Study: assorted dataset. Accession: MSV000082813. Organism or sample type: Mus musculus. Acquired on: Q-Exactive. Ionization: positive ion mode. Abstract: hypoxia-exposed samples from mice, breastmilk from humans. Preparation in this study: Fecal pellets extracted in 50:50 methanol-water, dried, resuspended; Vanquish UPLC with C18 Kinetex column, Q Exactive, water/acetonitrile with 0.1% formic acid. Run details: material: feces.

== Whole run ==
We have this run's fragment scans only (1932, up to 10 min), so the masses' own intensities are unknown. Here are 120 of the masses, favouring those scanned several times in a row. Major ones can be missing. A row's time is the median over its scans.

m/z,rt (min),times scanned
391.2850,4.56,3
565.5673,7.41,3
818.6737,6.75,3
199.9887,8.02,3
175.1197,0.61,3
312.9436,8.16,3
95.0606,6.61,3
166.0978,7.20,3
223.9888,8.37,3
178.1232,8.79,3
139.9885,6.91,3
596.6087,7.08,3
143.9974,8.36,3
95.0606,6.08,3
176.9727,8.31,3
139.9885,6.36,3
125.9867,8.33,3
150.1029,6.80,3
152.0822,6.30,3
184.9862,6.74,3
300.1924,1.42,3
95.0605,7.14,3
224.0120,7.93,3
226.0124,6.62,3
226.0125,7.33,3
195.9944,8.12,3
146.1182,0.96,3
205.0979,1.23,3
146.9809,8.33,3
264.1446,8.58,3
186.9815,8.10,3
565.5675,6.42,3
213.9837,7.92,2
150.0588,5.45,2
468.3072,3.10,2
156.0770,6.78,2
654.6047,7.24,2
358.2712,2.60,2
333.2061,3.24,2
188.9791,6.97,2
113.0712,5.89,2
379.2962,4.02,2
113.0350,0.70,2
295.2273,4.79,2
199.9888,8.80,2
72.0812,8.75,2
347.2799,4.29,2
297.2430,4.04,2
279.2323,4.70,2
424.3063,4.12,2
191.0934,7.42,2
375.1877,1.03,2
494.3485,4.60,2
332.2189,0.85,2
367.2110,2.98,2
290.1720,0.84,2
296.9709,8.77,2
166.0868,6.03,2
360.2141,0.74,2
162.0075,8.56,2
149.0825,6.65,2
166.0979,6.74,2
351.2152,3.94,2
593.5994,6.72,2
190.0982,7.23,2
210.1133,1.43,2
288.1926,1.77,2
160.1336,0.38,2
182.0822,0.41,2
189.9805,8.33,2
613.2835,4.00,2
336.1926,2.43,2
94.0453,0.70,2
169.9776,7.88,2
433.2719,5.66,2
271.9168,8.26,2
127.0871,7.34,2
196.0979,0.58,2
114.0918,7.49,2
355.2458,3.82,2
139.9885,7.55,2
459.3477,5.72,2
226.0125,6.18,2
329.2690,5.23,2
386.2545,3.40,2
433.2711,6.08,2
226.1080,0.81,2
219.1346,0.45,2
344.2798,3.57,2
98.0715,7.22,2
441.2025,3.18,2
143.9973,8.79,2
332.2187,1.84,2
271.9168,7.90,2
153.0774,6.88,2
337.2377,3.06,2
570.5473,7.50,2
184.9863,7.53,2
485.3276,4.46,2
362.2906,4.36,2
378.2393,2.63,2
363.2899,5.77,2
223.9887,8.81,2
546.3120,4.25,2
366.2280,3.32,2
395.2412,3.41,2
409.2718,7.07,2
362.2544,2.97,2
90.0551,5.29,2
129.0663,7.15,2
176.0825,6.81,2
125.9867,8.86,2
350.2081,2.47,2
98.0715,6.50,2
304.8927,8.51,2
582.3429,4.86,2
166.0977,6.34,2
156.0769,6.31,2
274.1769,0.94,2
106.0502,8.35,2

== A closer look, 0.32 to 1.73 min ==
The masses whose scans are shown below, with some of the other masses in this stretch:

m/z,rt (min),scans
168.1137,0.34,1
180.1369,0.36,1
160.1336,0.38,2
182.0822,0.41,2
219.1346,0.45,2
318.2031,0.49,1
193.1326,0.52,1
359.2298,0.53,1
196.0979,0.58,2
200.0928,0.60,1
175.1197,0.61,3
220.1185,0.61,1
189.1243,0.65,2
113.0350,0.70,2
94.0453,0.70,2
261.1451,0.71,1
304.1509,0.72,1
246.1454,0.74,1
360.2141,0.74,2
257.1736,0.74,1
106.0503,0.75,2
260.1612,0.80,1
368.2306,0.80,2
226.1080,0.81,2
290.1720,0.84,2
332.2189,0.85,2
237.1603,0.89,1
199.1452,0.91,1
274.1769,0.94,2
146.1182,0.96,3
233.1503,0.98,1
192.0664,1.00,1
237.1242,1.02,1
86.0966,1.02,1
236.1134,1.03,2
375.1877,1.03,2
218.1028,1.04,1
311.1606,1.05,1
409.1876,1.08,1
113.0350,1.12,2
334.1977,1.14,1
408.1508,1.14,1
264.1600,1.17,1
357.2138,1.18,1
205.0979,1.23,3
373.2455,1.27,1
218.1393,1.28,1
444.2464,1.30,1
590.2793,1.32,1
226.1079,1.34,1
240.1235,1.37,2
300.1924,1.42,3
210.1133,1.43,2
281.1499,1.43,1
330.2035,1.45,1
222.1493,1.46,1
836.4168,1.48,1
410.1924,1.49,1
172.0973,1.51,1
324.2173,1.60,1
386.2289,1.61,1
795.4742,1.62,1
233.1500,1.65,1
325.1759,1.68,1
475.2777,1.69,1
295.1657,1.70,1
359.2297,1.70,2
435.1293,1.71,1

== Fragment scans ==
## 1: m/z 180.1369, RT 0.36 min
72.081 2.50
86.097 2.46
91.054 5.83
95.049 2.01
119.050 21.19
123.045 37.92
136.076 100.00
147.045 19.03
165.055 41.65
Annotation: Low-mass fragments fit 91.054 C7H7+. Formula: undetermined. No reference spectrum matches.

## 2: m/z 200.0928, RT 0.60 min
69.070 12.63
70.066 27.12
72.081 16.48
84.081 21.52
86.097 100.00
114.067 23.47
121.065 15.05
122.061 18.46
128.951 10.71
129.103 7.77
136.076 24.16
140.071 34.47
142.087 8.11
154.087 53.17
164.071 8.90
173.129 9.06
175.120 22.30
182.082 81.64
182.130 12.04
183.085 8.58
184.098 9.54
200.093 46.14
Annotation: Ion formula probably C9H14NO4+. Another ion of the same compound would help confirm this.
Peaks:
- 69.070 C5H9+ (loss of C4H5NO4)
- 70.066 C4H8N+ (loss of C5H6O4)
- 72.081 C4H10N+ (loss of C5H4O4)
- 84.081 C5H10N+ (loss of C4H4O4)
- 86.097 C5H12N+ (loss of C4H2O4)
- 121.065 C8H9O+ (loss of CH5NO3)
- 122.061 C7H8NO+ (loss of C2H6O3)
- 136.076 C8H10NO+ (loss of CH2O2 + H2O)
- 140.071 C7H10NO2+ (loss of C2H4O2)
- 142.087 C7H12NO2+ (loss of C2H2O2)
- 154.087 C8H12NO2+ (loss of CH2O2)
- 164.071 C9H10NO2+ (loss of 2 H2O)
- 182.082 C9H12NO3+ (loss of H2O)
- 200.093 C9H14NO4+ precursor

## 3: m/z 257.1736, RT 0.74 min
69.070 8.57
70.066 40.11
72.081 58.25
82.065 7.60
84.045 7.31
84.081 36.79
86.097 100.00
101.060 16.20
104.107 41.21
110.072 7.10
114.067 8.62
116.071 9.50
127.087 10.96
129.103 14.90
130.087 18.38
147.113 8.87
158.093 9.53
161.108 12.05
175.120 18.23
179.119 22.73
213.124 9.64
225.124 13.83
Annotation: Low-mass fragments fit 161.108 C10H13N2+, 158.093 C6H12N3O2+, 114.067 C4H8N3O+, 110.072 C5H8N3+, 104.107 C5H14NO+, 101.060 C5H9O2+, 86.097 C5H12N+, 84.081 C5H10N+, 82.065 C5H8N+, 72.081 C4H10N+, 70.066 C4H8N+, 69.070 C5H9+. Formula: undetermined. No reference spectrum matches.

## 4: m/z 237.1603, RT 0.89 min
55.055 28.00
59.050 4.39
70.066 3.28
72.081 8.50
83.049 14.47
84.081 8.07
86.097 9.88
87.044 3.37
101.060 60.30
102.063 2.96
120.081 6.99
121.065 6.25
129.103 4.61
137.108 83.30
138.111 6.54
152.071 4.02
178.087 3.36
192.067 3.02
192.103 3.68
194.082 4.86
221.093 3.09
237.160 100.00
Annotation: The ion is C13H21N2O2+.
Peaks:
- 55.055 C4H7+ (loss of C9H14N2O2)
- 59.050 C3H7O+ (loss of C10H14N2O)
- 72.081 C4H10N+ (loss of C9H11NO2)
- 83.049 C5H7O+ (loss of C8H14N2O)
- 84.081 C5H10N+ (loss of C8H11NO2)
- 86.097 C5H12N+ (loss of C8H9NO2)
- 87.044 C4H7O2+ (loss of C9H14N2)
- 101.060 C5H9O2+ (loss of C8H12N2)
- 120.081 C8H10N+ (loss of C5H11NO2)
- 121.065 C8H9O+ (loss of C5H12N2O)
- 129.103 C6H13N2O+ (loss of C7H8O)
- 137.108 C8H13N2+ (loss of C5H8O2)
- 152.071 C8H10NO2+ (loss of C5H11N)
- 178.087 C10H12NO2+ (loss of C3H9N)
- 192.103 C11H14NO2+ (loss of C2H7N)
- 237.160 C13H21N2O2+ precursor

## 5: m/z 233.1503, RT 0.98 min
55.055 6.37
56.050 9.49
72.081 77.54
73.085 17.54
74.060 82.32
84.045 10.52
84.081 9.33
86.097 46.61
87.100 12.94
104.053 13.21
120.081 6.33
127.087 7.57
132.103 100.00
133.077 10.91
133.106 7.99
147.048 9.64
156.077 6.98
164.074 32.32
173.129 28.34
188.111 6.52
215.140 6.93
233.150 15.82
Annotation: Ion C10H21N2O4+, likely [M+H]+ of C10H20N2O4; structure open. Class: Carboxylic acids and derivatives.
Peaks:
- 55.055 C4H7+ (loss of C6H14N2O4)
- 56.050 C3H6N+ (loss of C7H15NO4)
- 72.081 C4H10N+ (loss of C6H11NO4)
- 74.060 C3H8NO+ (loss of C7H13NO3)
- 84.045 C4H6NO+ (loss of C6H15NO3)
- 84.081 C5H10N+ (loss of C5H11NO4)
- 86.097 C5H12N+ (loss of C5H9NO4)
- 120.081 C8H10N+
- 127.087 C6H11N2O+ (loss of C4H10O3)
- 132.103 C6H14NO2+ (loss of C4H7NO2)
- 133.077 C8H9N2+
- 173.129 C8H17N2O2+ (loss of C2H4O2)
- 215.140 C10H19N2O3+ (loss of H2O)
- 233.150 C10H21N2O4+ precursor
Possible structures for C10H20N2O4 [M+H]+ (probability):
- 0.23 COC(=O)C(NC(=O)C(N)C(C)O)C(C)C (in silico)
- 0.77 something else

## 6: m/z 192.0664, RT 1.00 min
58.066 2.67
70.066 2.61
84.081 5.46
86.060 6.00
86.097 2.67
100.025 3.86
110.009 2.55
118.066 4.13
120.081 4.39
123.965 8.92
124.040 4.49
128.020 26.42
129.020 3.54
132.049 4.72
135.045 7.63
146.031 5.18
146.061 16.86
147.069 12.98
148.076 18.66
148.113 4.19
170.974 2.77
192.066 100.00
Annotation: Ion formula probably C10H10NO3+. May be an in-source fragment.

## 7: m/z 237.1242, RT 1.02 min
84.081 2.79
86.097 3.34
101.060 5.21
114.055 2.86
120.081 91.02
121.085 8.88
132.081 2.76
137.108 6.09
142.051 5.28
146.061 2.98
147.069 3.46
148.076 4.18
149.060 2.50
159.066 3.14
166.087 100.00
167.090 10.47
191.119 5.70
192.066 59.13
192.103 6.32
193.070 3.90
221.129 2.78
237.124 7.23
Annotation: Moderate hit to Ala-phe, CC(N)C(=O)NC(Cc1ccccc1)C(=O)O; C12H16N2O3 as [M+H]+. The formula is firmer than the structure.
Peaks:
- 120.081 C8H10N+ (loss of C4H7NO3)
- 149.060 C9H9O2+ (loss of C3H8N2O)
- 166.087 C9H12NO2+ (loss of C3H5NO)
- 191.119 C11H15N2O+ (loss of CH2O2)
- 237.124 C12H17N2O3+ precursor

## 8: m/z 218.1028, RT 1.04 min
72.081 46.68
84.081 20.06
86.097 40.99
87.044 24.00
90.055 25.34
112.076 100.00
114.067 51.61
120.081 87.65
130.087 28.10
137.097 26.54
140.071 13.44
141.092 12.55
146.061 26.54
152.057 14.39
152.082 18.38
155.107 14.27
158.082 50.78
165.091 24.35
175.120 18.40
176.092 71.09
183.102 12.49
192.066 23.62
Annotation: Ion C9H16NO5+, likely [M+H]+ of C9H15NO5; structure open. Class: Carboxylic acids and derivatives.
Peaks:
- 72.081 C4H10N+ (loss of C5H6O5)
- 84.081 C5H10N+ (loss of C4H6O5)
- 86.097 C5H12N+ (loss of C4H4O5)
- 87.044 C4H7O2+ (loss of C5H9NO3)
- 90.055 C3H8NO2+ (loss of C6H8O3)
- 112.076 C6H10NO+ (loss of C3H6O4)
- 120.081 C8H10N+
- 130.087 C6H12NO2+ (loss of C3H4O3)
- 140.071 C7H10NO2+ (loss of C2H6O3)
- 141.092 C8H13O2+ (loss of CH3NO3)
- 146.061 C9H8NO+
- 158.082 C7H12NO3+ (loss of C2H4O2)
- 176.092 C7H14NO4+ (loss of C2H2O)

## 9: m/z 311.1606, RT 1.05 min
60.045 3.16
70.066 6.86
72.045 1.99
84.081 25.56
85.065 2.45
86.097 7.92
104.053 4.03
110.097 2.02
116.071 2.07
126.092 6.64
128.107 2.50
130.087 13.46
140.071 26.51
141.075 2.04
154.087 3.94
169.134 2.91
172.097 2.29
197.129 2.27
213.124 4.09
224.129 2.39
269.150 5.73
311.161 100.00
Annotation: Ion C15H23N2O5+, likely [M+H]+ of C15H22N2O5; structure open. Class: Carboxylic acids and derivatives.
Peaks:
- 60.045 C2H6NO+
- 70.066 C4H8N+
- 72.045 C3H6NO+
- 84.081 C5H10N+
- 85.065 C5H9O+
- 86.097 C5H12N+
- 110.097 C7H12N+
- 116.071 C5H10NO2+ (loss of C10H13NO3)
- 126.092 C7H12NO+ (loss of C8H11NO4)
- 128.107 C7H14NO+ (loss of C8H9NO4)
- 130.087 C6H12NO2+ (loss of C9H11NO3)
- 140.071 C7H10NO2+ (loss of C8H13NO3)
- 154.087 C8H12NO2+ (loss of C7H11NO3)
- 169.134 C9H17N2O+ (loss of C6H6O4)
- 172.097 C8H14NO3+ (loss of C7H9NO2)
- 197.129 C10H17N2O2+ (loss of C5H6O3)
- 213.124 C10H17N2O3+ (loss of C5H6O2)
- 224.129 C12H18NO3+ (loss of C3H5NO2)
- 269.150 C13H21N2O4+ (loss of C2H2O)
- 311.161 C15H23N2O5+ precursor
Possible structures for C15H22N2O5 [M+H]+ (probability):
- 0.07 COc1cn(CCCCC(NC(C)=O)C(=O)O)c(C)cc1=O (in silico)
- 0.03 CCc1c(O)c(=O)ccn1CCCCC(NC(C)=O)C(=O)O (in silico)
- 0.90 something else

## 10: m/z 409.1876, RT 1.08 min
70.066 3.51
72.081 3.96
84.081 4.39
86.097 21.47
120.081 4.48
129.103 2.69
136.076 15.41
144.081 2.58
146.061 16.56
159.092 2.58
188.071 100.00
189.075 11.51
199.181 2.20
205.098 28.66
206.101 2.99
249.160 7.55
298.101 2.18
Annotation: The ion is C22H25N4O4+.
Peaks:
- 84.081 C5H10N+
- 86.097 C5H12N+
- 120.081 C8H10N+
- 136.076 C8H10NO+
- 146.061 C9H8NO+
- 188.071 C11H10NO2+
- 205.098 C11H13N2O2+
- 249.160 C14H21N2O2+ (loss of C8H4N2O2)

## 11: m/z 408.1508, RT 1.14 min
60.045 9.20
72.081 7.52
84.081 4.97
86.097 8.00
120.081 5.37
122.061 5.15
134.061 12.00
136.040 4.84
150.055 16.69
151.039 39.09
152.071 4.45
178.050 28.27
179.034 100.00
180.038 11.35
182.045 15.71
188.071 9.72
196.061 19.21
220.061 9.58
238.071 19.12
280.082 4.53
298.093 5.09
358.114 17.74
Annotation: The ion is C16H26NO11+. Class: Organooxygen compounds.
Peaks:
- 60.045 C2H6NO+
- 72.081 C4H10N+
- 84.081 C5H10N+
- 86.097 C5H12N+
- 120.081 C8H10N+
- 122.061 C7H8NO+
- 134.061 C8H8NO+
- 136.040 C7H6NO2+
- 150.055 C8H8NO2+
- 151.039 C8H7O3+
- 152.071 C8H10NO2+
- 178.050 C9H8NO3+
- 179.034 C9H7O4+
- 182.045 C8H8NO4+
- 188.071 C11H10NO2+
- 196.061 C9H10NO4+
- 220.061 C11H10NO4+
- 280.082 C13H14NO6+
- 298.093 C13H16NO7+
- 358.114 C15H20NO9+

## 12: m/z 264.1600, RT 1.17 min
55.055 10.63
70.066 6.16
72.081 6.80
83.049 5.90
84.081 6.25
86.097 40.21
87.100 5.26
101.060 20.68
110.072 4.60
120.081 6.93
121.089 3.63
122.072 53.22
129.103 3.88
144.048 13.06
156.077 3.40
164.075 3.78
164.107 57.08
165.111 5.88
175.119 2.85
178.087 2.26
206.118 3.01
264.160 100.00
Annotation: The ion is C15H22NO3+.
Peaks:
- 55.055 C4H7+
- 70.066 C4H8N+ (loss of C11H14O3)
- 72.081 C4H10N+ (loss of C11H12O3)
- 83.049 C5H7O+ (loss of C10H15NO2)
- 84.081 C5H10N+ (loss of C10H12O3)
- 86.097 C5H12N+ (loss of C10H10O3)
- 101.060 C5H9O2+ (loss of C10H13NO)
- 120.081 C8H10N+ (loss of C7H12O3)
- 164.107 C10H14NO+ (loss of C5H8O2)
- 206.118 C12H16NO2+ (loss of C3H6O)
- 264.160 C15H22NO3+ precursor

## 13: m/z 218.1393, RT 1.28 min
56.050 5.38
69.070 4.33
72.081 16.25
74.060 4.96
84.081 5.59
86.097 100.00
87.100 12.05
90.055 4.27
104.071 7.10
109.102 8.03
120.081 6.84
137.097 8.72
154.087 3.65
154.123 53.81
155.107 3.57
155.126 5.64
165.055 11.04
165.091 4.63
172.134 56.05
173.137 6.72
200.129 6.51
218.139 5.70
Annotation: The ion is C10H20NO4+.
Peaks:
- 56.050 C3H6N+ (loss of C7H14O4)
- 69.070 C5H9+ (loss of C5H11NO4)
- 72.081 C4H10N+ (loss of C6H10O4)
- 74.060 C3H8NO+ (loss of C7H12O3)
- 84.081 C5H10N+ (loss of C5H10O4)
- 86.097 C5H12N+ (loss of C5H8O4)
- 90.055 C3H8NO2+ (loss of C7H12O2)
- 104.071 C4H10NO2+ (loss of C6H10O2)
- 109.102 C8H13+ (loss of C2H7NO4)
- 120.081 C8H10N+
- 137.097 C9H13O+
- 154.123 C9H16NO+ (loss of CH2O2 + H2O)
- 165.091 C10H13O2+ (loss of 2 H2O + NH3)
- 172.134 C9H18NO2+ (loss of CH2O2)
- 200.129 C10H18NO3+ (loss of H2O)
- 218.139 C10H20NO4+ precursor

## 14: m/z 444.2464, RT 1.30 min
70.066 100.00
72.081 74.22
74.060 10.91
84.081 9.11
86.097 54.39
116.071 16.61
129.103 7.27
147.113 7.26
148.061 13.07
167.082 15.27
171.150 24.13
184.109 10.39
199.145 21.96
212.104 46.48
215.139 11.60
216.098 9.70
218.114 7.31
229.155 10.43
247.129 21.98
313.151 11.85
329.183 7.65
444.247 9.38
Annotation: Ion C19H34N5O7+, likely [M+H]+ of C19H33N5O7; structure open.
Peaks:
- 70.066 C4H8N+
- 72.081 C4H10N+
- 74.060 C3H8NO+
- 84.081 C5H10N+
- 86.097 C5H12N+
- 116.071 C5H10NO2+
- 129.103 C6H13N2O+
- 147.113 C6H15N2O2+
- 148.061 C5H10NO4+
- 167.082 C8H11N2O2+
- 171.150 C9H19N2O+
- 184.109 C8H14N3O2+
- 199.145 C10H19N2O2+
- 212.104 C9H14N3O3+
- 215.139 C10H19N2O3+
- 216.098 C8H14N3O4+
- 218.114 C8H16N3O4+
- 229.155 C11H21N2O3+
- 247.129 C10H19N2O5+ (loss of C9H15N3O2)
- 313.151 C13H21N4O5+ (loss of C6H13NO2)
- 329.183 C14H25N4O5+ (loss of C5H9NO2)
- 444.247 C19H34N5O7+ precursor

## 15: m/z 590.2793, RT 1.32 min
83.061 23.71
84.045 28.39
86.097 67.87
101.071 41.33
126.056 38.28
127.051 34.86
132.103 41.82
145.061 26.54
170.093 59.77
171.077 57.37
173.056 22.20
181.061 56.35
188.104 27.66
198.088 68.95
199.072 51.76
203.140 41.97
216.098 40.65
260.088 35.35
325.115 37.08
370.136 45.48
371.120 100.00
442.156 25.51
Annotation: Ion C23H40N7O11+, likely [M+H]+ of C23H39N7O11; structure open. Class: Carboxylic acids and derivatives.
Peaks:
- 83.061 C4H7N2+
- 84.045 C4H6NO+
- 86.097 C5H12N+
- 101.071 C4H9N2O+
- 126.056 C6H8NO2+
- 127.051 C5H7N2O2+
- 132.103 C6H14NO2+
- 145.061 C5H9N2O3+
- 170.093 C7H12N3O2+
- 171.077 C7H11N2O3+
- 173.056 C6H9N2O4+
- 181.061 C8H9N2O3+
- 188.104 C7H14N3O3+
- 198.088 C8H12N3O3+
- 203.140 C9H19N2O3+
- 216.098 C8H14N3O4+
- 260.088 C9H14N3O6+
- 371.120 C14H19N4O8+
- 442.156 C12H24N7O11+ (loss of C11H16)

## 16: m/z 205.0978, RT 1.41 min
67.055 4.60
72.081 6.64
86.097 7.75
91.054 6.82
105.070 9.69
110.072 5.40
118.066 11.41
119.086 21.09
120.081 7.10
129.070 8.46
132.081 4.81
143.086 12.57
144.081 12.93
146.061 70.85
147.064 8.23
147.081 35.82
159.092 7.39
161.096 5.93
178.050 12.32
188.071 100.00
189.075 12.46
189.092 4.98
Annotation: The ion is C11H13N2O2+. Class: Indoles and derivatives. May be an in-source fragment.
Peaks:
- 67.055 C5H7+ (loss of C6H6N2O2)
- 91.054 C7H7+ (loss of C4H6N2O2)
- 105.070 C8H9+ (loss of C3H4N2O2)
- 118.066 C8H8N+ (loss of C3H5NO2)
- 119.086 C9H11+ (loss of C2H2N2O2)
- 120.081 C8H10N+ (loss of C3H3NO2)
- 129.070 C10H9+ (loss of CH4N2O2)
- 132.081 C9H10N+ (loss of C2H3NO2)
- 144.081 C10H10N+ (loss of CH3NO2)
- 146.061 C9H8NO+ (loss of C2H5NO)
- 147.081 C10H11O+ (loss of CH2N2O)
- 159.092 C10H11N2+ (loss of CH2O2)
- 188.071 C11H10NO2+ (loss of NH3)

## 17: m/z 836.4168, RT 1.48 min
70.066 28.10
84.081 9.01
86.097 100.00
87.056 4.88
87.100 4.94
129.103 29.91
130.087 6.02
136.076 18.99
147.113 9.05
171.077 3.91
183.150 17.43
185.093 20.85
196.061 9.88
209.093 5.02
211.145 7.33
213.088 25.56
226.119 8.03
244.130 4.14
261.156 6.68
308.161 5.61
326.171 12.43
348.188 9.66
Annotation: Ion C37H58N9O13+, likely [M+H]+ of C37H57N9O13; structure open. Class: Polypeptides.
Peaks:
- 70.066 C4H8N+
- 84.081 C5H10N+
- 86.097 C5H12N+
- 87.056 C3H7N2O+
- 129.103 C6H13N2O+
- 130.087 C6H12NO2+
- 136.076 C8H10NO+
- 147.113 C6H15N2O2+
- 183.150 C10H19N2O+
- 185.093 C8H13N2O3+
- 196.061 C9H10NO4+
- 209.093 C10H13N2O3+
- 211.145 C11H19N2O2+
- 213.088 C9H13N2O4+
- 226.119 C10H16N3O3+
- 244.130 C10H18N3O4+
- 261.156 C10H21N4O4+
- 308.161 C15H22N3O4+
- 326.171 C15H24N3O5+
- 348.188 C13H26N5O6+
Possible structures for C37H57N9O13 [M+H]+ (probability):
- 0.10 CCC(C)C(NC(=O)C1CCCN1C(=O)C(N)CC(=O)O)C(=O)NC(Cc1ccc(O)cc1)C(=O)NC(CO)C(=O)NC(CC(N)=O)C(=O)NC(CCCCN)C(=O)O (in silico)
- 0.90 something else

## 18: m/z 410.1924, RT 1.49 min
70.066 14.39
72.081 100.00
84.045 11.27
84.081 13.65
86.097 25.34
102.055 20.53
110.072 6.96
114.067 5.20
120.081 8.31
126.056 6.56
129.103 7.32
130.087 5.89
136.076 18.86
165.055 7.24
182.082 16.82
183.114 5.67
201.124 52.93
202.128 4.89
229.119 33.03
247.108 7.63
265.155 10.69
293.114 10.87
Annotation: Ion C19H28N3O7+, likely [M+H]+ of C19H27N3O7; structure open. Class: Polypeptides.
Peaks:
- 70.066 C4H8N+
- 72.081 C4H10N+
- 84.045 C4H6NO+
- 84.081 C5H10N+
- 86.097 C5H12N+
- 102.055 C4H8NO2+
- 110.072 C5H8N3+
- 114.067 C4H8N3O+
- 120.081 C8H10N+
- 126.056 C6H8NO2+
- 129.103 C6H13N2O+
- 130.087 C6H12NO2+
- 136.076 C8H10NO+
- 165.055 C9H9O3+
- 182.082 C9H12NO3+
- 183.114 C9H15N2O2+
- 201.124 C9H17N2O3+
- 229.119 C10H17N2O4+ (loss of C9H11NO3)
- 247.108 C13H15N2O3+ (loss of C6H13NO4)
- 265.155 C14H21N2O3+ (loss of C5H7NO4)
- 293.114 C14H17N2O5+ (loss of C5H11NO2)
Possible structures for C19H27N3O7 [M+H]+ (probability):
- 0.48 Val-Glu-Tyr, CC(C)C(N)C(=O)NC(CCC(=O)O)C(=O)NC(Cc1ccc(O)cc1)C(=O)O
- 0.08 Glu-Val-Tyr, CC(C)C(NC(=O)C(N)CCC(=O)O)C(=O)NC(Cc1ccc(O)cc1)C(=O)O
- 0.44 something else

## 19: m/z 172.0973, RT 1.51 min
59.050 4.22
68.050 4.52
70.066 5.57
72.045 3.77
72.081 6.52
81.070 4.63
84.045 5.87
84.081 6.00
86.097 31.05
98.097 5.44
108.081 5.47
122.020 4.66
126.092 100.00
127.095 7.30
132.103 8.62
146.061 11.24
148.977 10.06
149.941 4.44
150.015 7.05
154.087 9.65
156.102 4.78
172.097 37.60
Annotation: Ion C8H14NO3+, likely [M+H]+ of C8H13NO3; structure open.
Peaks:
- 59.050 C3H7O+ (loss of C5H7NO2)
- 68.050 C4H6N+ (loss of C4H8O3)
- 70.066 C4H8N+ (loss of C4H6O3)
- 72.081 C4H10N+ (loss of C4H4O3)
- 81.070 C6H9+ (loss of C2H5NO3)
- 84.045 C4H6NO+ (loss of C4H8O2)
- 84.081 C5H10N+ (loss of C3H4O3)
- 86.097 C5H12N+ (loss of C3H2O3)
- 98.097 C6H12N+ (loss of C2H2O3)
- 108.081 C7H10N+ (loss of CH2O2 + H2O)
- 126.092 C7H12NO+ (loss of CH2O2)
- 154.087 C8H12NO2+ (loss of H2O)
- 172.097 C8H14NO3+ precursor

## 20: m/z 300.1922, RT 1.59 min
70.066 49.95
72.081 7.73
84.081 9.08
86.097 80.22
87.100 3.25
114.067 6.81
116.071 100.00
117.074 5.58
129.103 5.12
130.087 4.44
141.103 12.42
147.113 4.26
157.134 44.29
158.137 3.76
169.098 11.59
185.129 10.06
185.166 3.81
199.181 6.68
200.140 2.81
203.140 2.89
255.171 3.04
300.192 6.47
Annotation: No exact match. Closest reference: Leucylproline, CC(C)CC(N)C(=O)N1CCCC1C(=O)O ([M+H]+ 229.1547), shifted by +71.0371 (+C3H5NO). Ion C14H26N3O4+, neutral C14H25N3O4. The formula is firmer than the structure.
Peaks:
- 70.066 C4H8N+
- 72.081 C4H10N+
- 84.081 C5H10N+
- 86.097 C5H12N+
- 116.071 C5H10NO2+ (loss of C9H16N2O2)
- 129.103 C6H13N2O+ (loss of C8H13NO3)
- 130.087 C6H12NO2+ (loss of C8H14N2O2)
- 141.103 C7H13N2O+ (loss of C7H13NO3)
- 147.113 C6H15N2O2+ (loss of C8H11NO2)
- 157.134 C8H17N2O+ (loss of C6H9NO3)
- 200.140 C9H18N3O2+ (loss of C5H8O2)
- 203.140 C9H19N2O3+ (loss of C5H7NO)
- 300.192 C14H26N3O4+ precursor

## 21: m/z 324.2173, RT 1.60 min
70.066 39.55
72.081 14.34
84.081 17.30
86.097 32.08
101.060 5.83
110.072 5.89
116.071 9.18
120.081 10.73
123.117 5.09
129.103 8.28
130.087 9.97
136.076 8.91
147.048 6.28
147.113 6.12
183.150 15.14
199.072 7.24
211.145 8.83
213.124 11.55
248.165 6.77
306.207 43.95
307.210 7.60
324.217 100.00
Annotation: Ion C18H30NO4+, likely [M+H]+ of C18H29NO4; structure open.
Peaks:
- 70.066 C4H8N+
- 72.081 C4H10N+
- 84.081 C5H10N+
- 86.097 C5H12N+
- 101.060 C5H9O2+
- 116.071 C5H10NO2+
- 120.081 C8H10N+
- 123.117 C9H15+
- 130.087 C6H12NO2+ (loss of C12H18O2)
- 136.076 C8H10NO+ (loss of C10H20O3)
- 248.165 C15H22NO2+ (loss of C3H8O2)
- 306.207 C18H28NO3+ (loss of H2O)
- 324.217 C18H30NO4+ precursor

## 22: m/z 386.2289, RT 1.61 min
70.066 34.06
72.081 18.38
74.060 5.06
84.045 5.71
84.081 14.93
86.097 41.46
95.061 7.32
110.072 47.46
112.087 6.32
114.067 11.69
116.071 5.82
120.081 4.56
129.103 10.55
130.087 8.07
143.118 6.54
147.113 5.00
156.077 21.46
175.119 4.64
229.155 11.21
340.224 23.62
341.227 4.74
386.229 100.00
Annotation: Ion C18H32N3O6+, likely [M+H]+ of C18H31N3O6; structure open.
Peaks:
- 70.066 C4H8N+
- 72.081 C4H10N+
- 74.060 C3H8NO+
- 84.045 C4H6NO+
- 84.081 C5H10N+
- 86.097 C5H12N+
- 95.061 C5H7N2+
- 110.072 C5H8N3+
- 112.087 C5H10N3+
- 114.067 C4H8N3O+
- 116.071 C5H10NO2+
- 120.081 C8H10N+
- 129.103 C6H13N2O+
- 130.087 C6H12NO2+
- 143.118 C7H15N2O+
- 147.113 C6H15N2O2+
- 156.077 C6H10N3O2+
- 229.155 C11H21N2O3+ (loss of C7H11NO3)
- 340.224 C17H30N3O4+ (loss of CH2O2)
- 386.229 C18H32N3O6+ precursor

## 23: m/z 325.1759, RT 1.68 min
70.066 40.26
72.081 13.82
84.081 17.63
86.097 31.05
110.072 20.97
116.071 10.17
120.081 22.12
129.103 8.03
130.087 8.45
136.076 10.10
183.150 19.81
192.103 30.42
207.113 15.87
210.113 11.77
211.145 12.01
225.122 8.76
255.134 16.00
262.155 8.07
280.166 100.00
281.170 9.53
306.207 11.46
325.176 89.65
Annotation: Low-mass fragments fit 136.076 C8H10NO+, 130.087 C6H12NO2+, 129.103 C6H13N2O+, 120.081 C8H10N+, 116.071 C5H10NO2+, 110.072 C5H8N3+, 86.097 C5H12N+, 84.081 C5H10N+, 72.081 C4H10N+, 70.066 C4H8N+. Formula: undetermined. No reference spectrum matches.

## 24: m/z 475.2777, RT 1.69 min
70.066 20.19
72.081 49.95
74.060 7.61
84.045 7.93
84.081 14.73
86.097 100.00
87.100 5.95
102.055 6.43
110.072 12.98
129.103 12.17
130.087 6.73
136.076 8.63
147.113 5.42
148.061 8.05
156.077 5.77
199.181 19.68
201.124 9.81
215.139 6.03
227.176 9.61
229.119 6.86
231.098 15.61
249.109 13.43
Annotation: The ion is C21H39N4O8+.
Peaks:
- 70.066 C4H8N+
- 72.081 C4H10N+
- 74.060 C3H8NO+
- 84.045 C4H6NO+
- 84.081 C5H10N+
- 86.097 C5H12N+
- 102.055 C4H8NO2+
- 110.072 C5H8N3+
- 129.103 C6H13N2O+
- 130.087 C6H12NO2+
- 136.076 C8H10NO+
- 147.113 C6H15N2O2+
- 148.061 C5H10NO4+
- 156.077 C6H10N3O2+
- 199.181 C11H23N2O+
- 201.124 C9H17N2O3+
- 215.139 C10H19N2O3+
- 227.176 C12H23N2O2+
- 229.119 C10H17N2O4+
- 231.098 C9H15N2O5+
- 249.109 C9H17N2O6+

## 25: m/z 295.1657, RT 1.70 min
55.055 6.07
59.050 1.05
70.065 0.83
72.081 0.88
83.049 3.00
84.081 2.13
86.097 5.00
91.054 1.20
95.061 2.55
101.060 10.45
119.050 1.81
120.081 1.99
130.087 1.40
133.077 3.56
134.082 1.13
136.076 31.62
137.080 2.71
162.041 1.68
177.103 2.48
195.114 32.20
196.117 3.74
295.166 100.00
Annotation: The ion is C15H23N2O4+.
Peaks:
- 55.055 C4H7+
- 83.049 C5H7O+
- 84.081 C5H10N+
- 86.097 C5H12N+
- 95.061 C5H7N2+
- 101.060 C5H9O2+ (loss of C10H14N2O2)
- 119.050 C8H7O+ (loss of C7H16N2O3)
- 120.081 C8H10N+ (loss of C7H13NO4)
- 130.087 C6H12NO2+ (loss of C9H11NO2)
- 133.077 C8H9N2+ (loss of C7H14O4)
- 136.076 C8H10NO+ (loss of C7H13NO3)
- 177.103 C10H13N2O+ (loss of C5H10O3)
- 195.114 C10H15N2O2+ (loss of C5H8O2)
- 295.166 C15H23N2O4+ precursor

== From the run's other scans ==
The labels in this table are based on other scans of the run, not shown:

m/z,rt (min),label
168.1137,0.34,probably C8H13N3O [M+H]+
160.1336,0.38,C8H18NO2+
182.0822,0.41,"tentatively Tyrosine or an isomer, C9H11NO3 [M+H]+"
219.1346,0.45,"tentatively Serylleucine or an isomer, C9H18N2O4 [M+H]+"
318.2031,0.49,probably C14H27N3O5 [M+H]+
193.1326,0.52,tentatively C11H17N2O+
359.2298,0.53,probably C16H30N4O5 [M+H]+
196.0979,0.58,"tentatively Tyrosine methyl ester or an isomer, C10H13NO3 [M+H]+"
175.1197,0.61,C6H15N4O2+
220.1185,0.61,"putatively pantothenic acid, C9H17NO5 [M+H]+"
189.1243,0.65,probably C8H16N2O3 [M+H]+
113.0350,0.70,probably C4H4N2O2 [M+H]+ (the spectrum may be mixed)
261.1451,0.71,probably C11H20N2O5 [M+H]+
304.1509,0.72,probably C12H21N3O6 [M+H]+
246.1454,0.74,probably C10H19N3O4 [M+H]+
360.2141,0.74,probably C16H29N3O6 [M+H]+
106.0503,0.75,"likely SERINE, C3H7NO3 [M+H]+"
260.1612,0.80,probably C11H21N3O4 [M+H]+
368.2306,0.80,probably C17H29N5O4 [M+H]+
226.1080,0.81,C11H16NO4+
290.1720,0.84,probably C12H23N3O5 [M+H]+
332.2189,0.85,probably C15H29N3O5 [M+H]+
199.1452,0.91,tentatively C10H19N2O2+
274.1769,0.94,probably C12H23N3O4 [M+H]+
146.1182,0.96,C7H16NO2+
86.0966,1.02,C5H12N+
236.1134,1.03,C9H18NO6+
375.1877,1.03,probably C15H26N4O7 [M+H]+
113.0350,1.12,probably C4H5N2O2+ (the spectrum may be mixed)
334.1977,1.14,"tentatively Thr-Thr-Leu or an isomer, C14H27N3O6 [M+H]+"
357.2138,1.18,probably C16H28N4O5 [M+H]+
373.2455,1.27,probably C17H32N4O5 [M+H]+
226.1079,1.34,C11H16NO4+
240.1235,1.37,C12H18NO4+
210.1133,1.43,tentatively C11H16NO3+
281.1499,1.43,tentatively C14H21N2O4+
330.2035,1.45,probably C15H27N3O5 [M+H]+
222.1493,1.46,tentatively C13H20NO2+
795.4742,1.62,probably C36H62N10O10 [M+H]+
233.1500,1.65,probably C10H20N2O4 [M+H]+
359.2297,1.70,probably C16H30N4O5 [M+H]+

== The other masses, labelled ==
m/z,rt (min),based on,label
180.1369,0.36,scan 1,unassigned
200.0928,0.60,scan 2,tentatively C9H14NO4+
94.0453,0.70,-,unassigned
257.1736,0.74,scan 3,unassigned
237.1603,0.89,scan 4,C13H21N2O2+
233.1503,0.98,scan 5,probably C10H20N2O4 [M+H]+
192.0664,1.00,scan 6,tentatively C10H10NO3+
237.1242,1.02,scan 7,"tentatively Ala-phe or an isomer, C12H16N2O3 [M+H]+"
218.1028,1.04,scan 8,probably C9H15NO5 [M+H]+
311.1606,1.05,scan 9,probably C15H22N2O5 [M+H]+
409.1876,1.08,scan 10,C22H25N4O4+
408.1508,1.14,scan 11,C16H26NO11+
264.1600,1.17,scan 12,C15H22NO3+
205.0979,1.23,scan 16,C11H13N2O2+
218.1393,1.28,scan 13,C10H20NO4+
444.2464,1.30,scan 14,probably C19H33N5O7 [M+H]+
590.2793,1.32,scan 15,probably C23H39N7O11 [M+H]+
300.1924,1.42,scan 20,probably C14H25N3O4 [M+H]+
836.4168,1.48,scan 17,probably C37H57N9O13 [M+H]+
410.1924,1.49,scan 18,probably C19H27N3O7 [M+H]+
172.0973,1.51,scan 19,probably C8H13NO3 [M+H]+
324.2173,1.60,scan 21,probably C18H29NO4 [M+H]+
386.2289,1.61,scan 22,probably C18H31N3O6 [M+H]+
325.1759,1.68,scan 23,unassigned
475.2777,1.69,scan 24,C21H39N4O8+
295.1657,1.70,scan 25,C15H23N2O4+
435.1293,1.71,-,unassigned